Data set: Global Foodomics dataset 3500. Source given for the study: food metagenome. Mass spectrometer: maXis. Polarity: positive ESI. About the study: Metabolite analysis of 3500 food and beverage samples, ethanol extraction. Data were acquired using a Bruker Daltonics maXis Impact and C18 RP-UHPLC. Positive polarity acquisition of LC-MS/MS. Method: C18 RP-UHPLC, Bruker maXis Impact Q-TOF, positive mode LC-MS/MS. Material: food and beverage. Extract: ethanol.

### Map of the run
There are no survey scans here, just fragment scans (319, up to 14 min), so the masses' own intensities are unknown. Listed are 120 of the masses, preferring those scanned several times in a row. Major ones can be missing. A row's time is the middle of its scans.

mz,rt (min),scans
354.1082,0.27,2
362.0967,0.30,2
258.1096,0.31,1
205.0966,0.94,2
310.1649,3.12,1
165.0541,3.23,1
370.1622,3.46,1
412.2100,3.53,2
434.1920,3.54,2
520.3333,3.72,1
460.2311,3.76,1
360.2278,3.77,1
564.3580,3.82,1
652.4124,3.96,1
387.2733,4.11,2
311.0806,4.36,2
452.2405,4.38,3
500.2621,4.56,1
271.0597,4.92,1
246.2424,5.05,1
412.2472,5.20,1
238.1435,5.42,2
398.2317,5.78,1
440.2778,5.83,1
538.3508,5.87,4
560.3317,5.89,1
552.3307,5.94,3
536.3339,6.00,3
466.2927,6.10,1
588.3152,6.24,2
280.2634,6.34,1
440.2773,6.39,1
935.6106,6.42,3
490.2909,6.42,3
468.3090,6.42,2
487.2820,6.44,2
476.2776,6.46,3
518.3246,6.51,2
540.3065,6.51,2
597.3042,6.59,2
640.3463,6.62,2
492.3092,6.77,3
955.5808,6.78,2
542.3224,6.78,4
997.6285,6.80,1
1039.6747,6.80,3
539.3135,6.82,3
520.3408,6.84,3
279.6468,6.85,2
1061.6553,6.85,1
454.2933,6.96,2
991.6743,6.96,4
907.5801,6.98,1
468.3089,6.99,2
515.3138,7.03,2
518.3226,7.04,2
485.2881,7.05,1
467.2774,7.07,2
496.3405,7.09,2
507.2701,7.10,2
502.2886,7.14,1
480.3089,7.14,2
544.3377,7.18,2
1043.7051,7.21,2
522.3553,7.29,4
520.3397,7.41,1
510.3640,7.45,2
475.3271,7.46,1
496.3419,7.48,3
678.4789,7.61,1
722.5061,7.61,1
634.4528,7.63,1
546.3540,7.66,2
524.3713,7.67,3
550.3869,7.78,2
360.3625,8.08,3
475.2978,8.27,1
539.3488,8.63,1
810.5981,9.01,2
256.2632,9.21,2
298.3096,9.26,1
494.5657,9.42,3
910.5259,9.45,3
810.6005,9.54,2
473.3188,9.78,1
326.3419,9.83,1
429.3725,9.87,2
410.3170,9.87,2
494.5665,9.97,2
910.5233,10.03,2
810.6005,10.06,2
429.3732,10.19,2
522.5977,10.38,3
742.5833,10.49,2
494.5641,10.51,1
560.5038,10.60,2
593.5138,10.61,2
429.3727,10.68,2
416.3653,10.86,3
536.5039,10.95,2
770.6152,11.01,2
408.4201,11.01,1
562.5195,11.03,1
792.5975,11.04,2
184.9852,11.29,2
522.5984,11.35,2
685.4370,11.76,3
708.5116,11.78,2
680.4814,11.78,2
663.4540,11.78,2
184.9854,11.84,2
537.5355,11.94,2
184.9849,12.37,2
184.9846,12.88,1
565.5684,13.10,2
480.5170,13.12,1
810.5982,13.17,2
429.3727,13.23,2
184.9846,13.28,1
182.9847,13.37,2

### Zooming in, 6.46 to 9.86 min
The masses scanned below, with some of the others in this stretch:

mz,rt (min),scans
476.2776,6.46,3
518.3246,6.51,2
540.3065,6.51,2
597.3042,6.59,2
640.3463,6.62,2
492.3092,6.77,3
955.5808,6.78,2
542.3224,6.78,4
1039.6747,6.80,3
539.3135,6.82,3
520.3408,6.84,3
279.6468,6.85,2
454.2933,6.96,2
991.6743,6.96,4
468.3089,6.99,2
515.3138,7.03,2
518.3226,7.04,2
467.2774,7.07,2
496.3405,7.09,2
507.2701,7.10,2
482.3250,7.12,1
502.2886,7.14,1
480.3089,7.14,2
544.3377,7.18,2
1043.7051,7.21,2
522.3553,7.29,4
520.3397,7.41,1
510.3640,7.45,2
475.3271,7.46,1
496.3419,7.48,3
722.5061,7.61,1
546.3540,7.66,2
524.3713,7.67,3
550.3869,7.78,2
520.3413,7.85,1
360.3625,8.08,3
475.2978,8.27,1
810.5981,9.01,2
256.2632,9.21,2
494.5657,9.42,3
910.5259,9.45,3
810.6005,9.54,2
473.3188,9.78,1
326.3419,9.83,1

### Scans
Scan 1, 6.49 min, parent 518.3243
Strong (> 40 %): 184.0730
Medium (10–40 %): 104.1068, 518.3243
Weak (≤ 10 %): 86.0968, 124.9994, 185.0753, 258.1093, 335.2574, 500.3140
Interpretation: [M+H]+ of LPC 18:3, C26H48NO7P (rule-based lipid annotation). Double-bond position and branching are not determined.
Peak formulas, by exact mass:
  m/z 518.3243 C26H49NO7P+ precursor
  m/z 500.3140 C26H47NO6P+ (H2O lost)
  m/z 184.0730 C5H15NO4P+
  m/z 124.9994 C2H6O4P+
  m/z 104.1068 C5H14NO+

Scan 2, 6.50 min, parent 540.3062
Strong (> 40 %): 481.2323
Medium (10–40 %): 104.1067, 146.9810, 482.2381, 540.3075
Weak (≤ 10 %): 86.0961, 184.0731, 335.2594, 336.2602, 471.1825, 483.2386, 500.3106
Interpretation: Comes out with scan 1, and the two masses fit one molecule, C26H48NO7P, as [M+H]+ there and [M+Na]+ here. The ion is then C26H48NNaO7P+.
Peak formulas, by exact mass:
  m/z 540.3075 C26H48NNaO7P+ precursor
  m/z 481.2323 C23H39NaO7P+ (C3H9N lost)
  m/z 146.9810 C2H5NaO4P+
  m/z 104.1067 C5H14NO+

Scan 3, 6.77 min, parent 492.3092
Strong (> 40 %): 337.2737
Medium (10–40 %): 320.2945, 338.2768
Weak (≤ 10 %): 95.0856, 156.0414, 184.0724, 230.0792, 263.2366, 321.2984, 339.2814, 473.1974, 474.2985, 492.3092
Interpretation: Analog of LPE 18:2; mass difference +14.0157, +CH2. Likely C24H46NO7P, observed as [M+H]+. Treat the relationship as a lead only.
Peak formulas, by exact mass:
  m/z 492.3092 C24H47NO7P+ precursor
  m/z 337.2737 C21H37O3+
  m/z 320.2945 C21H38NO+
  m/z 263.2366 C18H31O+
  m/z 230.0792 C6H17NO6P+
  m/z 184.0724 C5H15NO4P+

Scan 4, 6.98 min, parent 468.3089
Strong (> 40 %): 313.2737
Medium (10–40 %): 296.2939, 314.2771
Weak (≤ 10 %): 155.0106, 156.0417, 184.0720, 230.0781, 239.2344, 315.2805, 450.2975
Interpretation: Ion formula C22H47NO7P+; adduct and structure open. (p = 0.99). Likely class: Glycerophospholipids.
Peak formulas, by exact mass:
  m/z 313.2737 C19H37O3+
  m/z 296.2939 C19H38NO+

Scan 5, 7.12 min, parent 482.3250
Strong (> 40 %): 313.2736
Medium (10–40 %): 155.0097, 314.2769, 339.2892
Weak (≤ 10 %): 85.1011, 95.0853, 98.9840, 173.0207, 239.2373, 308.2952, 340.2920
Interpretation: Ion formula C23H49NO7P+; adduct and structure open. (p = 0.95).
Peak formulas, by exact mass:
  m/z 339.2892 C21H39O3+
  m/z 313.2736 C19H37O3+
  m/z 308.2952 C20H38NO+
  m/z 173.0207 C3H10O6P+
  m/z 155.0097 C3H8O5P+
  m/z 98.9840 H4O4P+

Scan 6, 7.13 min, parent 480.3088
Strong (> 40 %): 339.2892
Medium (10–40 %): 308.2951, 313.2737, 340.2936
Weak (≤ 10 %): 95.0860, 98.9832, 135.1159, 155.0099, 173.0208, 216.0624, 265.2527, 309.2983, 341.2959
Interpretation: Level 3: LPE 18:1 | C23H46NO7P | [M+H]+.
Peak formulas, by exact mass:
  m/z 339.2892 C21H39O3+
  m/z 313.2737 C19H37O3+
  m/z 308.2951 C20H38NO+
  m/z 155.0099 C3H8O5P+

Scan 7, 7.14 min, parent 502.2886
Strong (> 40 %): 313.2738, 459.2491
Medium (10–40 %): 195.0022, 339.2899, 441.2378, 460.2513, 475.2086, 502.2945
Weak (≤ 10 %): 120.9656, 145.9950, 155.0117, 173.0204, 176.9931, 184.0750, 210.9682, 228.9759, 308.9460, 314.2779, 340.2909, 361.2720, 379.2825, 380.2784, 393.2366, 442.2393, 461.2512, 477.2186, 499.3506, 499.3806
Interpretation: Level 3: C23H46NO7P | [M+Na]+ | LPE 18:1 or isomer. Double-bond position and branching are not determined.
Peak formulas, by exact mass:
  m/z 502.2945 C23H46NNaO7P+ precursor
  m/z 459.2491 C21H41NaO7P+ (C2H5N lost)
  m/z 441.2378 C21H39NaO6P+ (C2H7NO lost)
  m/z 379.2825 C21H40NaO4+
  m/z 361.2720 C21H38NaO3+
  m/z 339.2899 C21H39O3+
  m/z 195.0022 C3H9NaO6P+

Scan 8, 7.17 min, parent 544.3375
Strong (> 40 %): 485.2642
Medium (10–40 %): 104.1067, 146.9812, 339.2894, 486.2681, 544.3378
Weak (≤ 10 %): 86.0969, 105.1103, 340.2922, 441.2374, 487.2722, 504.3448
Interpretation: Likely formula C26H52NO7P ([M+Na]+, ion C26H52NNaO7P+). (p = 0.99).
Peak formulas, by exact mass:
  m/z 485.2642 C23H43NaO7P+ (C3H9N lost)
  m/z 339.2894 C21H39O3+
  m/z 146.9812 C2H5NaO4P+
  m/z 104.1067 C5H14NO+

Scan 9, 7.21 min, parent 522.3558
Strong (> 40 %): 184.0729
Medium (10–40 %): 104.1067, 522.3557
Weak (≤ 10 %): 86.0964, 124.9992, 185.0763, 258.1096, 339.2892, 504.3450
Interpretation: lysophosphatidylcholine; LPC 18:1; C26H52NO7P; [M+H]+.
Peak formulas, by exact mass:
  m/z 522.3557 C26H53NO7P+ precursor
  m/z 504.3450 C26H51NO6P+ (H2O lost)
  m/z 339.2892 C21H39O3+
  m/z 184.0729 C5H15NO4P+
  m/z 124.9992 C2H6O4P+
  m/z 104.1067 C5H14NO+

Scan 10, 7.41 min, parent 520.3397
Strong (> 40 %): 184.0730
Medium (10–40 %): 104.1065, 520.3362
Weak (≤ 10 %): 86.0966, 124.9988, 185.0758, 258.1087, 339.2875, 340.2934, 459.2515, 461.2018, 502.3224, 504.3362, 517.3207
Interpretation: Lipid: LPC 18:2 (C26H50NO7P, [M+H]+).
Peak formulas, by exact mass:
  m/z 184.0730 C5H15NO4P+
  m/z 124.9988 C2H6O4P+
  m/z 104.1065 C5H14NO+

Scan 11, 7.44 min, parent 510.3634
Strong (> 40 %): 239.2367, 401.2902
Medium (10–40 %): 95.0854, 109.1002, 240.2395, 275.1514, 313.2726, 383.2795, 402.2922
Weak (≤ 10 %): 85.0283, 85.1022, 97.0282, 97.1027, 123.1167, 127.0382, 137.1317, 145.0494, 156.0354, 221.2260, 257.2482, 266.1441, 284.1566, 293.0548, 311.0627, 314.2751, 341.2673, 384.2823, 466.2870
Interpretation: Likely formula C25H48O9 ([M+NH4]+, ion C25H52NO9+). (p = 0.97).
Structure candidates for C25H48O9 [M+NH4]+, most likely first:
  CCCCCCCCCCCCCCCC(=O)OCC1OC(OCC(O)CO)C(O)C(O)C1O: 26%
  CCCCCCCCCCCCCCCC(=O)OCC1OC(OC(CO)CO)C(O)C(O)C1O (in silico): 5%
  not listed: 69%
Peak formulas, by exact mass:
  m/z 401.2902 C22H41O6+
  m/z 383.2795 C22H39O5+
  m/z 313.2726 C19H37O3+
  m/z 275.1514 C16H21NO3+•
  m/z 239.2367 C16H31O+
  m/z 221.2260 C16H29+
  m/z 145.0494 C6H9O4+
  m/z 137.1317 C10H17+
  m/z 127.0382 C6H7O3+
  m/z 123.1167 C9H15+
  m/z 109.1002 C8H13+
  m/z 95.0854 C7H11+
  m/z 85.0283 C4H5O2+

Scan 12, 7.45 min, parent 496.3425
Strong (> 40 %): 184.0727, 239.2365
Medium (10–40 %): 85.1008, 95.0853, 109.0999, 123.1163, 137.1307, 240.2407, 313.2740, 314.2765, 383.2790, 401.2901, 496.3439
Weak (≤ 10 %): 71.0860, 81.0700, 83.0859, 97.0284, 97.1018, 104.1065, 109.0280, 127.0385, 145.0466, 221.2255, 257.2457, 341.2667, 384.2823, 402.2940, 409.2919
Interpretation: [M+H]+ of LPC 16:0, C24H50NO7P (rule-based lipid annotation).
Peak formulas, by exact mass:
  m/z 496.3439 C24H51NO7P+ precursor
  m/z 341.2667 C20H37O4+
  m/z 313.2740 C19H37O3+
  m/z 257.2457 C16H33O2+
  m/z 239.2365 C16H31O+
  m/z 221.2255 C16H29+
  m/z 184.0727 C5H15NO4P+
  m/z 127.0385 C6H7O3+
  m/z 123.1163 C9H15+
  m/z 109.0280 C6H5O2+
  m/z 104.1065 C5H14NO+
  m/z 97.1018 C7H13+
  m/z 97.0284 C5H5O2+
  m/z 95.0853 C7H11+
  m/z 85.1008 C6H13+
  m/z 83.0859 C6H11+
  m/z 81.0700 C6H9+
  m/z 71.0860 C5H11+

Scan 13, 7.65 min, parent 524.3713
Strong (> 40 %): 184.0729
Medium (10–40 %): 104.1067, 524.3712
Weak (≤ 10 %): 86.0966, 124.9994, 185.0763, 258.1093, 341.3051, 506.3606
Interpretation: Level 3: LPC 18:0 | C26H54NO7P | [M+H]+.
Peak formulas, by exact mass:
  m/z 524.3712 C26H55NO7P+ precursor
  m/z 506.3606 C26H53NO6P+ (H2O lost)
  m/z 341.3051 C21H41O3+
  m/z 184.0729 C5H15NO4P+
  m/z 124.9994 C2H6O4P+
  m/z 104.1067 C5H14NO+

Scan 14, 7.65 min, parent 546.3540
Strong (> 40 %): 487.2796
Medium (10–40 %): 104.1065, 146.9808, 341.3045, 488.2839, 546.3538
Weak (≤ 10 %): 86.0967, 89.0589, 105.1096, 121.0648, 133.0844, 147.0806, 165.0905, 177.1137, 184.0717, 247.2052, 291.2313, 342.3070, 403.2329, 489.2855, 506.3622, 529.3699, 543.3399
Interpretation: Elutes with scan 13, and together they fit one molecule, C26H54NO7P, as [M+H]+ there and [M+Na]+ here. Tentative: LPC 18:0 (C26H54NO7P, [M+Na]+).
Peak formulas, by exact mass:
  m/z 487.2796 C23H45NaO7P+ (C3H9N lost)
  m/z 341.3045 C21H41O3+
  m/z 146.9808 C2H5NaO4P+
  m/z 104.1065 C5H14NO+
  m/z 86.0967 C5H12N+

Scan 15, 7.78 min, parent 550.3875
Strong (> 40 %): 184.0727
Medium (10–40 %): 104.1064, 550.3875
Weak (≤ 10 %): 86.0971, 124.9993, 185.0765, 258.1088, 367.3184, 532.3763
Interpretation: [M+H]+ of LPC 20:1, C28H56NO7P (rule-based lipid annotation).
Peak formulas, by exact mass:
  m/z 550.3875 C28H57NO7P+ precursor
  m/z 532.3763 C28H55NO6P+ (H2O lost)
  m/z 184.0727 C5H15NO4P+
  m/z 124.9993 C2H6O4P+
  m/z 104.1064 C5H14NO+

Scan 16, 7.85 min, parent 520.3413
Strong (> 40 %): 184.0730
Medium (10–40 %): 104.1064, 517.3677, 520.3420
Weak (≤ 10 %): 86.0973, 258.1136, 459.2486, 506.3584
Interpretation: Fragments are those of a lysophosphatidylcholine. Mass fits LPC 18:2, C26H50NO7P, as [M+H]+. The chain is known only by its carbons and double bonds.
Peak formulas, by exact mass:
  m/z 520.3420 C26H51NO7P+ precursor
  m/z 184.0730 C5H15NO4P+
  m/z 104.1064 C5H14NO+

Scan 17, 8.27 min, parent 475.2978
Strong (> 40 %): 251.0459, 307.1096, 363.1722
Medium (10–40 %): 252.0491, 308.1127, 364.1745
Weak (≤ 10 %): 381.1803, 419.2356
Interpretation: Likely formula C28H43O4P ([M+H]+, ion C28H44O4P+). (p = 0.90).
Peak formulas, by exact mass:
  m/z 419.2356 C24H36O4P+ (C4H8 lost)
  m/z 363.1722 C20H28O4P+
  m/z 307.1096 C16H20O4P+
  m/z 251.0459 C12H12O4P+

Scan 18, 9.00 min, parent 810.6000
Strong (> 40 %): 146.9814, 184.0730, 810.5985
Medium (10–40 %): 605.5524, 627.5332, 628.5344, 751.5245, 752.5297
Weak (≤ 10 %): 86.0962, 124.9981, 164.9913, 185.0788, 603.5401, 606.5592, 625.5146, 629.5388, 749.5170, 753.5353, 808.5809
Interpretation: Ion formula C44H86NNaO8P+; adduct and structure open. (p = 0.95). Likely class: Glycerophospholipids.
Peak formulas, by exact mass:
  m/z 810.5985 C44H86NNaO8P+ precursor
  m/z 751.5245 C41H77NaO8P+ (C3H9N lost)
  m/z 605.5524 C42H71NO+•
  m/z 164.9913 C2H7NaO5P+
  m/z 146.9814 C2H5NaO4P+
  m/z 86.0962 C5H12N+

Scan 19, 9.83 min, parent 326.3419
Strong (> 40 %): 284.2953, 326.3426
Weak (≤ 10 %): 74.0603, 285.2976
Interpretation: Ion formula C21H44NO+; adduct and structure open. (p = 0.99).
Structure candidates for C21H43NO [M+H]+, most likely first:
  16-methyl-N-propan-2-ylheptadecanamide, CC(C)CCCCCCCCCCCCCCC(=O)NC(C)C: 22%
  N-propan-2-yloctadecanamide, CCCCCCCCCCCCCCCCCC(=O)NC(C)C: 9%
  not listed: 69%
Peak formulas, by exact mass:
  m/z 326.3426 C21H44NO+ precursor
  m/z 284.2953 C18H38NO+ (C3H6 lost)
  m/z 74.0603 C3H8NO+

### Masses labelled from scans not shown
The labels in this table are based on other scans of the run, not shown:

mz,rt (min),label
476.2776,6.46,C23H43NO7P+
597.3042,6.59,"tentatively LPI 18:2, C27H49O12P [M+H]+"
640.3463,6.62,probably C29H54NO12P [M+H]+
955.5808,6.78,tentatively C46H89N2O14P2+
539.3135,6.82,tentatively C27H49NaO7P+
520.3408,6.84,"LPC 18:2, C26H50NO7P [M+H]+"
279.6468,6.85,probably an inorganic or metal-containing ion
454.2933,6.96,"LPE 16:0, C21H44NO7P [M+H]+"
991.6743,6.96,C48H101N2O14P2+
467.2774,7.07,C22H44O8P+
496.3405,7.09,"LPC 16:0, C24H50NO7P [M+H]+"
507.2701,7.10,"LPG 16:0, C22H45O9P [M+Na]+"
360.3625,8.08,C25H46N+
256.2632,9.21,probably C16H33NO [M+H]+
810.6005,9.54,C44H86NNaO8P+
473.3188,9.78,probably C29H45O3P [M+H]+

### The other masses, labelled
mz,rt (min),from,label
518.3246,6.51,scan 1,"LPC 18:3, C26H48NO7P [M+H]+"
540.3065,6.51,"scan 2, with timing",probably [M+Na]+ of the molecule that gives 518.3246 (LPC 18:3)
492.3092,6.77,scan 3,probably C24H46NO7P [M+H]+
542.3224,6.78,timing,probably [M+Na]+ of the molecule that gives 520.3408 (LPC 18:2)
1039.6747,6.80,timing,probably [2M+H]+ of the molecule that gives 520.3408 (LPC 18:2)
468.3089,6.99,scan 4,C22H47NO7P+
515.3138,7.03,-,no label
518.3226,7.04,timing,probably [M+Na]+ of the molecule that gives 496.3405 (LPC 16:0)
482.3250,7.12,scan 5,C23H49NO7P+
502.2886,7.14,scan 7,"tentatively LPE 18:1 or an isomer, C23H46NO7P [M+Na]+"
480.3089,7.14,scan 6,"LPE 18:1, C23H46NO7P [M+H]+"
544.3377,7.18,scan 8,probably C26H52NO7P [M+Na]+
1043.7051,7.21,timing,probably [2M+H]+ of the molecule that gives 522.3553 (LPC 18:1)
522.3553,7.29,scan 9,"LPC 18:1, C26H52NO7P [M+H]+"
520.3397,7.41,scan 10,"LPC 18:2, C26H50NO7P [M+H]+"
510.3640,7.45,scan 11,probably C25H48O9 [M+NH4]+
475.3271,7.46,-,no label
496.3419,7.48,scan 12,"LPC 16:0, C24H50NO7P [M+H]+"
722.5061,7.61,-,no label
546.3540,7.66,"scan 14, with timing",probably [M+Na]+ of the molecule that gives 524.3713 (LPC 18:0)
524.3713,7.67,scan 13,"LPC 18:0, C26H54NO7P [M+H]+"
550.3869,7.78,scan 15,"LPC 20:1, C28H56NO7P [M+H]+"
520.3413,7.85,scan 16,"LPC 18:2, C26H50NO7P [M+H]+"
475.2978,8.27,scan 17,probably C28H43O4P [M+H]+
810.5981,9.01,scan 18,C44H86NNaO8P+
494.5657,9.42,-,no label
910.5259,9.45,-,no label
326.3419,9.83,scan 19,C21H44NO+

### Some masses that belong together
- At 6.51 min, 2 masses probably come from one molecule, LPC 18:3 (C26H48NO7P): 518.3246 [M+H]+ and 540.3065 [M+Na]+.
- At 6.84 min, 3 masses probably come from one molecule, LPC 18:2 (C26H50NO7P): 520.3408 [M+H]+, 542.3224 [M+Na]+ and 1039.6747 [2M+H]+.
- At 7.09 min, 2 masses probably come from one molecule, LPC 16:0 (C24H50NO7P): 496.3405 [M+H]+ and 518.3226 [M+Na]+.
- At 7.29 min, 2 masses probably come from one molecule, LPC 18:1 (C26H52NO7P): 522.3553 [M+H]+ and 1043.7051 [2M+H]+.
- At 7.67 min, 2 masses probably come from one molecule, LPC 18:0 (C26H54NO7P): 524.3713 [M+H]+ and 546.3540 [M+Na]+.